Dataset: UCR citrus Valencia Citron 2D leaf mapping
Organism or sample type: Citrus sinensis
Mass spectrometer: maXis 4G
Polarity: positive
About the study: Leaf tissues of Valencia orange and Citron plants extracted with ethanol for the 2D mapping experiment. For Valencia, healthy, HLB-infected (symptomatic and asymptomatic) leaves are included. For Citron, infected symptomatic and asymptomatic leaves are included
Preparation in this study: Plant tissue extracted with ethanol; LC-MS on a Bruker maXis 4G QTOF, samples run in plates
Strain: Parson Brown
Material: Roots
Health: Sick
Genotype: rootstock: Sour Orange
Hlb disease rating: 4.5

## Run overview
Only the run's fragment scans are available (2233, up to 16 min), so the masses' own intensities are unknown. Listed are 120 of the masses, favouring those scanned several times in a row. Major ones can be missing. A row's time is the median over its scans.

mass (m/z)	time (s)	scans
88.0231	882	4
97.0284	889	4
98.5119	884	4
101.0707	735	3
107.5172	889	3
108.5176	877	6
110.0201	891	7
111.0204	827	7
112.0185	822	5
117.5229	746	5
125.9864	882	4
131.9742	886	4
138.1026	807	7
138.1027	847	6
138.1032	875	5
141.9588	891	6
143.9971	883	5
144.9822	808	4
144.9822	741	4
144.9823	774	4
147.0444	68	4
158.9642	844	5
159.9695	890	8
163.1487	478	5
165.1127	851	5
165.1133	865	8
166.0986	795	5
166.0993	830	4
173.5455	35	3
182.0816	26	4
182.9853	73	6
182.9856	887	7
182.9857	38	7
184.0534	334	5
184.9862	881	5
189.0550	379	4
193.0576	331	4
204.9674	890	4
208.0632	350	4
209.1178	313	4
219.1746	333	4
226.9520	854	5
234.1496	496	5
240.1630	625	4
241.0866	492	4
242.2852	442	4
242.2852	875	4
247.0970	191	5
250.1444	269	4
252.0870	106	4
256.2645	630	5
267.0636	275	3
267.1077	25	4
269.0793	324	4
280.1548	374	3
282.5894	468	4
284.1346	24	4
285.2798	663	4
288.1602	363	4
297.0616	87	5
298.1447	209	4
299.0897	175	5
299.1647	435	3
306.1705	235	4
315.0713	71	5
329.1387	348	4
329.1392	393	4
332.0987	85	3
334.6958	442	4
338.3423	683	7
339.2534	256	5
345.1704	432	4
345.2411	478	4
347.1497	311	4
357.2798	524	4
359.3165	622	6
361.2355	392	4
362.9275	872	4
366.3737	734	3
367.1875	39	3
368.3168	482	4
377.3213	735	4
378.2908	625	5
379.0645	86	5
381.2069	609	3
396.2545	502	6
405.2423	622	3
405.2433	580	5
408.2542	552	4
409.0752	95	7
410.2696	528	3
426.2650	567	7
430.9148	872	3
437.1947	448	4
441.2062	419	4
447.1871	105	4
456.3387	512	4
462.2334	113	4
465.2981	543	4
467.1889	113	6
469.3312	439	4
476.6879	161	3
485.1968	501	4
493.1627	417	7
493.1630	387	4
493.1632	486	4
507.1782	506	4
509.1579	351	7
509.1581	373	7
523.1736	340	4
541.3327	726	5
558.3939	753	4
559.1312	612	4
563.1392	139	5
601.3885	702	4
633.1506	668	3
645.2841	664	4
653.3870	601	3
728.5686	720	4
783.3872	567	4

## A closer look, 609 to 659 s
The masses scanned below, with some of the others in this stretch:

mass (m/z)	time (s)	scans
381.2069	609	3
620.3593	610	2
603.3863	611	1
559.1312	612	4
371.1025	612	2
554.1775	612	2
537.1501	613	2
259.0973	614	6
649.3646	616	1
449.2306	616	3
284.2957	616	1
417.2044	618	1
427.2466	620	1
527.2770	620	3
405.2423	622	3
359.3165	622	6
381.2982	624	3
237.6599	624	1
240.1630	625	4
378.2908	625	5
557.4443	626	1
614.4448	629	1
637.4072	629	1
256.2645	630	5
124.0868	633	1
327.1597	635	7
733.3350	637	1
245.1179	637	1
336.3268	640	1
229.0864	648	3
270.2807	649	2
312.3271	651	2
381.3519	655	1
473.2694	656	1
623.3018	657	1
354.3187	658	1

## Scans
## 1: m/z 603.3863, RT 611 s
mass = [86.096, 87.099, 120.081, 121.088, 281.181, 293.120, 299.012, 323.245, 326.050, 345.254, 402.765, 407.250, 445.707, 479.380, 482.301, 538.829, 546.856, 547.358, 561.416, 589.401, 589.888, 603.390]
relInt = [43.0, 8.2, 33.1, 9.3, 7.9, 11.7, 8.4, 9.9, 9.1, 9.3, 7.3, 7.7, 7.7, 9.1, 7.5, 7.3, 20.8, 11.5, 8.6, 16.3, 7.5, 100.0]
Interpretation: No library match. No formula scored well. Small ions: 86.096 C5H12N+. Commonly read as 86.096 (leucine or isoleucine immonium), though other structures fit.

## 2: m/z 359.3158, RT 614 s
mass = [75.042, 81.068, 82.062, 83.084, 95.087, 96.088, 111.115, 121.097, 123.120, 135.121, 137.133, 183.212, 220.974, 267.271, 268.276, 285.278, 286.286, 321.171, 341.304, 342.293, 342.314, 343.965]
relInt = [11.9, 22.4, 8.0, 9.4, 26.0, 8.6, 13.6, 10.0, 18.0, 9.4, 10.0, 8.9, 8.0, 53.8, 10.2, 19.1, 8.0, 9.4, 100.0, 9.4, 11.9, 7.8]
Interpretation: Composition C21H43O4+; not identified further. Estimated probability 1.00. Class: Glycerolipids.
Peak assignments: 95.087 C7H11+; 137.133 C10H17+; 183.212 C13H27+; 267.271 C18H35O+; 285.278 C18H37O2+; 341.304 C21H41O3+

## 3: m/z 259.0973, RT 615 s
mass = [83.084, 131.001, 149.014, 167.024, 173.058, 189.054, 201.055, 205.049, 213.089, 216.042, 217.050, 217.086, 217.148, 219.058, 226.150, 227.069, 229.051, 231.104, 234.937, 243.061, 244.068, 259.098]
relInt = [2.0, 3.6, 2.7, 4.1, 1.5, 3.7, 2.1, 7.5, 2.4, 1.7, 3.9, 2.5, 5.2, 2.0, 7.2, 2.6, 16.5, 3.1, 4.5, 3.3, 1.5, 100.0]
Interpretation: Composition C15H15O4+; not identified further. Estimated probability 0.99.
Peak assignments: 189.054 C11H9O3+; 201.055 C12H9O3+; 205.049 C11H9O4+; 217.050 C12H9O4+; 217.086 C13H13O3+; 227.069 C14H11O3+; 229.051 C13H9O4+; 231.104 C14H15O3+; 259.098 C15H15O4+ precursor
Ranked candidates for C15H14O4 [M+H]+: 5-Methoxyseselin, COc1cc2c(c3oc(=O)ccc13)C=CC(C)(C)O2, p=0.10; 5-hydroxy-2,2,8-trimethylpyrano[2,3-f]chromen-10-one, Cc1cc(=O)c2c3c(c(O)cc2o1)C=CC(C)(C)O3, p=0.09; Alloptaeroxylin, Cc1cc(=O)c2c(O)cc3c(c2o1)C=CC(C)(C)O3, p=0.05; none of these, p=0.76

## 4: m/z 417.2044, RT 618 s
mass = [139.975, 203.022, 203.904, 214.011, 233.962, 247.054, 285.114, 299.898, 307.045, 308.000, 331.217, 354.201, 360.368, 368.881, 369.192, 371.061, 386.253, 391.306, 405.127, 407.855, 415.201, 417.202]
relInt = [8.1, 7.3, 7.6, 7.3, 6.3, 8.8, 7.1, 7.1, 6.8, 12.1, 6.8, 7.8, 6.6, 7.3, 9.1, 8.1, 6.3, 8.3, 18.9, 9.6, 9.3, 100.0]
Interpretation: Best ion formula, uncertain: C25H30NaO4+. Another ion of the same compound would help confirm this.

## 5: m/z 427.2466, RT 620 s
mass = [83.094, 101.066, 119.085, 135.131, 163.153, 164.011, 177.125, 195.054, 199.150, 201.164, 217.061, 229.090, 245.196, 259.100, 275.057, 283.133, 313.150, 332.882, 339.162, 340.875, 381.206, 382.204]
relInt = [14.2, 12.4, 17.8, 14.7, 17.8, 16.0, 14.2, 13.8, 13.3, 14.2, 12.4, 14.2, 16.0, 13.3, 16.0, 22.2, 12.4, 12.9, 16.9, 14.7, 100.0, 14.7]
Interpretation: Best ion formula, uncertain: C26H35O5+. A better scan would help confirm this. Some main peaks are unassigned, so the spectrum may be mixed.

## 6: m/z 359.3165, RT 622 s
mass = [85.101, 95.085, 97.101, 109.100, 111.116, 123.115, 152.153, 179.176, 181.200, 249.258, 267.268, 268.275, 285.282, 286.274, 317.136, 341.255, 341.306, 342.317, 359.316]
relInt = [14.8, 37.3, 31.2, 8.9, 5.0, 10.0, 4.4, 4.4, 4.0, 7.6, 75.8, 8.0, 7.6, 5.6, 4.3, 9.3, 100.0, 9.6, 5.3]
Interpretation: Composition C21H43O4+; not identified further. Estimated probability 1.00. Class: Glycerolipids.
Peak assignments: 85.101 C6H13+; 95.085 C7H11+; 97.101 C7H13+; 109.100 C8H13+; 111.116 C8H15+; 249.258 C18H33+; 267.268 C18H35O+; 285.282 C18H37O2+; 341.306 C21H41O3+; 359.316 C21H43O4+ precursor

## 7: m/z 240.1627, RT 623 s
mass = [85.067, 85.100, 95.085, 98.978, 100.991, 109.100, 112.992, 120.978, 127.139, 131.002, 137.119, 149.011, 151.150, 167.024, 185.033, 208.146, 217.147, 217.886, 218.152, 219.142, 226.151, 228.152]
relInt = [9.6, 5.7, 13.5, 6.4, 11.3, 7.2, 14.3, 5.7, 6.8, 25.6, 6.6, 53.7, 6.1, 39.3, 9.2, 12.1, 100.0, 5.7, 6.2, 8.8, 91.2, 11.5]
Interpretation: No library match. No formula scored well.

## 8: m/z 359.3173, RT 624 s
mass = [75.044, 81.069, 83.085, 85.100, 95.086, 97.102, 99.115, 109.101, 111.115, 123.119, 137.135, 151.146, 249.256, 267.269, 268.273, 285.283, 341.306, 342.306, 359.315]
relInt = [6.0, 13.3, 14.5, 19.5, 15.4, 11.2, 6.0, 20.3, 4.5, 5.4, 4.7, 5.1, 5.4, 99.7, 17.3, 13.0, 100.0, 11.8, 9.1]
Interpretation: Tentative: MG 18:0 (C21H42O4, [M+H]+). Class: monoacylglycerol.
Peak assignments: 75.044 C3H7O2+; 81.069 C6H9+; 83.085 C6H11+; 85.100 C6H13+; 95.086 C7H11+; 97.102 C7H13+; 109.101 C8H13+; 267.269 C18H35O+; 341.306 C21H41O3+; 359.315 C21H43O4+ precursor

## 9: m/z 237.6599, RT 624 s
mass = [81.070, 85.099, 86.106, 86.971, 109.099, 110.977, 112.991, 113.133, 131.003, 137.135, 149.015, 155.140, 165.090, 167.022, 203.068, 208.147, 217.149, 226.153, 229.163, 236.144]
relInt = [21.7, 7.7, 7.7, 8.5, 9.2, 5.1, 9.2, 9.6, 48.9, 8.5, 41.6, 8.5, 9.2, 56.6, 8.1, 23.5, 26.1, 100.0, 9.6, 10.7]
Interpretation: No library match. No formula scored well.

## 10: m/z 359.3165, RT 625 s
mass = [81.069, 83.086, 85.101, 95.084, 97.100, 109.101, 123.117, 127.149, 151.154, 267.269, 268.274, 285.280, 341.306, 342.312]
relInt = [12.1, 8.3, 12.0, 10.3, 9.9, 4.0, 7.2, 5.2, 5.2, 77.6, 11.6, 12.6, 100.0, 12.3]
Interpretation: Composition C21H43O4+; not identified further. Estimated probability 1.00. Class: Glycerolipids.
Peak assignments: 81.069 C6H9+; 83.086 C6H11+; 85.101 C6H13+; 95.084 C7H11+; 97.100 C7H13+; 109.101 C8H13+; 123.117 C9H15+; 127.149 C9H19+; 267.269 C18H35O+; 285.280 C18H37O2+; 341.306 C21H41O3+

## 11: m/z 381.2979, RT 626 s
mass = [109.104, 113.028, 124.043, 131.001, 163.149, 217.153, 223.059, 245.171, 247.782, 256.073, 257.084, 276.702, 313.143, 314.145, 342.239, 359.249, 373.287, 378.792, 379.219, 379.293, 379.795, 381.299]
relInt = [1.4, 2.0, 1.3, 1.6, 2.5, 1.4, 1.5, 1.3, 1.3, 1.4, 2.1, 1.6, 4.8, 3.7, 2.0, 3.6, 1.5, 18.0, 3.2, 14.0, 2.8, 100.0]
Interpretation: Comes out with scan 8, and together they fit one molecule, C21H42O4, as [M+H]+ there and [M+Na]+ here. That would make the ion C21H42NaO4+.

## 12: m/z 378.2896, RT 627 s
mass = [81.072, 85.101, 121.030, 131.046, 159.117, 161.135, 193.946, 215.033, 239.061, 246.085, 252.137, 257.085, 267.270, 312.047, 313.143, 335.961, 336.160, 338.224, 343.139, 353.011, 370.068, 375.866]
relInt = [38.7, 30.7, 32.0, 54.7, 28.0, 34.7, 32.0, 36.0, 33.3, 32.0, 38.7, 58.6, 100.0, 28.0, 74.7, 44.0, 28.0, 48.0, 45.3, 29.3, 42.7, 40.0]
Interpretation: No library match. No formula scored well. Small ions: 159.117 C12H15+, 85.101 C6H13+.

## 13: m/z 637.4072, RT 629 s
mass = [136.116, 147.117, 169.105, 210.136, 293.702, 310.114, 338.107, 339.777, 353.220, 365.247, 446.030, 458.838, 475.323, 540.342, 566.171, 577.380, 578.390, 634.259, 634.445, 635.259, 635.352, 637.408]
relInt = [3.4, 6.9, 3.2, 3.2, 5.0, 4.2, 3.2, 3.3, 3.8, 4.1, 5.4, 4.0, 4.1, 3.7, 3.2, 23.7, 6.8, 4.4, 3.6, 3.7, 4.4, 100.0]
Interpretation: Best ion formula, uncertain: C37H58NaO7+.

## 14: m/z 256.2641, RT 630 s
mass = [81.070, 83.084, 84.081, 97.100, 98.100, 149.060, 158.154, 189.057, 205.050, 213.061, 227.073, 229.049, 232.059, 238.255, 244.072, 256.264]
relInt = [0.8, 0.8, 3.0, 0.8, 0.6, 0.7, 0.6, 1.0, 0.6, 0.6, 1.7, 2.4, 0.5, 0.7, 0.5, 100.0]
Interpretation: Likely formula C16H33NO ([M+H]+, ion C16H34NO+).

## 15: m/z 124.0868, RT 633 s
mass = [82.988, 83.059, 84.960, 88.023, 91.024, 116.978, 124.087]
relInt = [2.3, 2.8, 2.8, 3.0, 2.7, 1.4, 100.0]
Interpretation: Composition C6H10N3+; not identified further. A better scan would help confirm this.

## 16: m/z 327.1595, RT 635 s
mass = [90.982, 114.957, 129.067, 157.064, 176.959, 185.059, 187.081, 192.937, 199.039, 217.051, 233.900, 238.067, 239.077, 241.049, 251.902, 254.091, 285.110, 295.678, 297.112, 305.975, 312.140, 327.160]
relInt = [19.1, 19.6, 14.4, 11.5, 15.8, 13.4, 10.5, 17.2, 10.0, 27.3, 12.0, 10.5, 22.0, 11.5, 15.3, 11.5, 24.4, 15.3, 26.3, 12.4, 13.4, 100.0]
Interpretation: Best ion formula, uncertain: C20H23O4+.

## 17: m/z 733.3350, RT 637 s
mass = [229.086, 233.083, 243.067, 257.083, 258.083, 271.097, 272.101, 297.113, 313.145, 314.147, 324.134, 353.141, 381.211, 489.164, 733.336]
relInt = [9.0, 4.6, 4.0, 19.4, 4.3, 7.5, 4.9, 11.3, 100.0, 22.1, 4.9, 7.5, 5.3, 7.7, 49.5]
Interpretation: Best ion formula, uncertain: C45H49O9+. Estimated probability 0.63.
Peak assignments: 229.086 C14H13O3+; 233.083 C13H13O4+; 243.067 C14H11O4+; 257.083 C15H13O4+; 271.097 C16H15O4+; 297.113 C18H17O4+; 313.145 C19H21O4+; 353.141 C21H21O5+; 381.211 C17H33O9+; 733.336 C45H49O9+ precursor

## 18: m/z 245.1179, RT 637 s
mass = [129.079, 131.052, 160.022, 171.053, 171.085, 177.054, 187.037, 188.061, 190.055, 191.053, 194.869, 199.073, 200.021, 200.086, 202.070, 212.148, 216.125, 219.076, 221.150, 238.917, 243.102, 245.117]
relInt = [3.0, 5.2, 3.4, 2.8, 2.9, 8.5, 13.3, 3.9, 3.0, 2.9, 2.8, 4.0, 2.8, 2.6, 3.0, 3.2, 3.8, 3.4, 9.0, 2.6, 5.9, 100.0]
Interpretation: Composition C15H17O3+; not identified further. A better scan would help confirm this.

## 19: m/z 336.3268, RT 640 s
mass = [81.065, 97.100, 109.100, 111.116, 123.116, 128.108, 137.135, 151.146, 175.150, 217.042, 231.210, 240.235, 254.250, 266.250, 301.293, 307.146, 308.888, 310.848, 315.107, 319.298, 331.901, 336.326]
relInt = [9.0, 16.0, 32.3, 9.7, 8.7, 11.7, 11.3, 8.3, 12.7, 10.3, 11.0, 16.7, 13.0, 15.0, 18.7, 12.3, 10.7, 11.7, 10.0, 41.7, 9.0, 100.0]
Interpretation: Best ion formula, uncertain: C22H42NO+.

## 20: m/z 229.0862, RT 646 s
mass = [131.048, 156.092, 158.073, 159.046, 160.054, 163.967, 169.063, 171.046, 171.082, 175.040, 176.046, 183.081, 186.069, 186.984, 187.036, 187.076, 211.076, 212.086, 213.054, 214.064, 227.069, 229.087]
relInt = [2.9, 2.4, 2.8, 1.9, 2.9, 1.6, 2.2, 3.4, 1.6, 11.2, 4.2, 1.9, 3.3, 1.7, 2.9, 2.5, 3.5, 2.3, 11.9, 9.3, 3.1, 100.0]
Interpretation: Composition C14H13O3+; not identified further. Estimated probability 1.00.
Peak assignments: 171.046 C11H7O2+; 171.082 C12H11O+; 175.040 C10H7O3+; 183.081 C13H11O+; 187.076 C12H11O2+; 211.076 C14H11O2+; 213.054 C13H9O3+; 229.087 C14H13O3+ precursor

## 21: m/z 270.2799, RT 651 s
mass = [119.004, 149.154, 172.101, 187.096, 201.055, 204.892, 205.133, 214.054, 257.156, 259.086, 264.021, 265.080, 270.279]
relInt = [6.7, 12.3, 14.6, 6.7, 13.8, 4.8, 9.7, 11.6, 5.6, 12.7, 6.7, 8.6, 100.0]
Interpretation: Best ion formula, uncertain: C17H36NO+. A better scan would help confirm this.

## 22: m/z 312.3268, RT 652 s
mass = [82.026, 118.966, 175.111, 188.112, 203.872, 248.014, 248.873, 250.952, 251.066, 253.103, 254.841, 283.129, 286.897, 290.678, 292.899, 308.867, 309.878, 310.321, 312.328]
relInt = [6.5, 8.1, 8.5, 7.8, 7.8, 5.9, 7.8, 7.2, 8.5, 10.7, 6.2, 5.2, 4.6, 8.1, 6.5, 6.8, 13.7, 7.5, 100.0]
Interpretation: Best ion formula, uncertain: C20H42NO+. A better scan would help confirm this.

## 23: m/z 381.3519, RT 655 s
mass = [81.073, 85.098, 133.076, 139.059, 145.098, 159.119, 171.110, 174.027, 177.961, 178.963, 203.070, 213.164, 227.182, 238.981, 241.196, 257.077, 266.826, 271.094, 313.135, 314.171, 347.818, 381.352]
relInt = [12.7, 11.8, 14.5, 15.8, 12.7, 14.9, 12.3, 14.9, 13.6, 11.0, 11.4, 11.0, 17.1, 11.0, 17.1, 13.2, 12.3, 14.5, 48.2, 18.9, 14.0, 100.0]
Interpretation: Best ion formula, uncertain: C28H45+. A better scan would help confirm this. Some main peaks are unassigned, so the spectrum may be mixed.

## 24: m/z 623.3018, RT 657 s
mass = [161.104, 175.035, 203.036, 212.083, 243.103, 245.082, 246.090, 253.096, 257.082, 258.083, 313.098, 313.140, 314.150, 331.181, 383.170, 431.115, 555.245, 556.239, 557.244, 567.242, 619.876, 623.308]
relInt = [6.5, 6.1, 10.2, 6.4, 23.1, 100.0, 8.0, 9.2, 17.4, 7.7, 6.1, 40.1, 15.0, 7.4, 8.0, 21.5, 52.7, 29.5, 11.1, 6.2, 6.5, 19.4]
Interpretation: Likely formula C39H42O7 ([M+H]+, ion C39H43O7+). A better scan would help confirm this. Estimated probability 0.70.
Peak assignments: 203.036 C11H7O4+; 243.103 C15H15O3+; 245.082 C14H13O4+; 257.082 C15H13O4+; 431.115 C25H19O7+; 567.242 C35H35O7+; 623.308 C39H43O7+ precursor

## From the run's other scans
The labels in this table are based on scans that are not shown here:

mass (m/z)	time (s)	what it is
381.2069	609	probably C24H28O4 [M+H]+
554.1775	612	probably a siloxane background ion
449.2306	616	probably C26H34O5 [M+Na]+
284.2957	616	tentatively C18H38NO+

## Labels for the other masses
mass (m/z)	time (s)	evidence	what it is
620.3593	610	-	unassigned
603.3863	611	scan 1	unassigned
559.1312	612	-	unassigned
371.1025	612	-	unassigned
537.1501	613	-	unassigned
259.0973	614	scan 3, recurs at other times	C15H15O4+ (perhaps background, or a peak's tail)
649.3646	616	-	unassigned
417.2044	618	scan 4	tentatively C25H30NaO4+
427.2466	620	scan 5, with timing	probably [M+H]+ of the molecule that gives 449.2306 (C26H34O5)
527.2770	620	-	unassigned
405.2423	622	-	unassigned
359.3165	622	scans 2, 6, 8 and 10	tentatively MG 18:0 or an isomer, C21H42O4 [M+H]+
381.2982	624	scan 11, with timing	probably [M+Na]+ of the molecule that gives 359.3165 (tentatively MG 18:0 or an isomer)
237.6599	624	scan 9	unassigned
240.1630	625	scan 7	unassigned
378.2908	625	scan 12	unassigned
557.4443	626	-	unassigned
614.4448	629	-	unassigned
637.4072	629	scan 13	tentatively C37H58NaO7+
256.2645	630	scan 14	probably C16H33NO [M+H]+
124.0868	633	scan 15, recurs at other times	probably C6H10N3+ (perhaps background, or a peak's tail)
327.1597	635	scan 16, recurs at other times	tentatively C20H23O4+ (perhaps background, or a peak's tail)
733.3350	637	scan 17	tentatively C45H49O9+
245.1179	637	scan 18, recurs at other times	probably C15H17O3+ (perhaps background, or a peak's tail)
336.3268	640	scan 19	tentatively C22H42NO+
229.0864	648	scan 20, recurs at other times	C14H13O3+ (perhaps background, or a peak's tail)
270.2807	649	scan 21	tentatively C17H36NO+
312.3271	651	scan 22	tentatively C20H42NO+
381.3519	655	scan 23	tentatively C28H45+ (the spectrum may be mixed)
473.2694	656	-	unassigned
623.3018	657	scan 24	probably C39H42O7 [M+H]+
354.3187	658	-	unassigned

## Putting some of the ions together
- At 616 s, 2 masses probably come from one molecule, C26H34O5: 449.2306 [M+Na]+ and 427.2466 [M+H]+.
- At 622 s, 2 masses probably come from one molecule, tentatively MG 18:0 or an isomer (C21H42O4): 359.3165 [M+H]+ and 381.2982 [M+Na]+.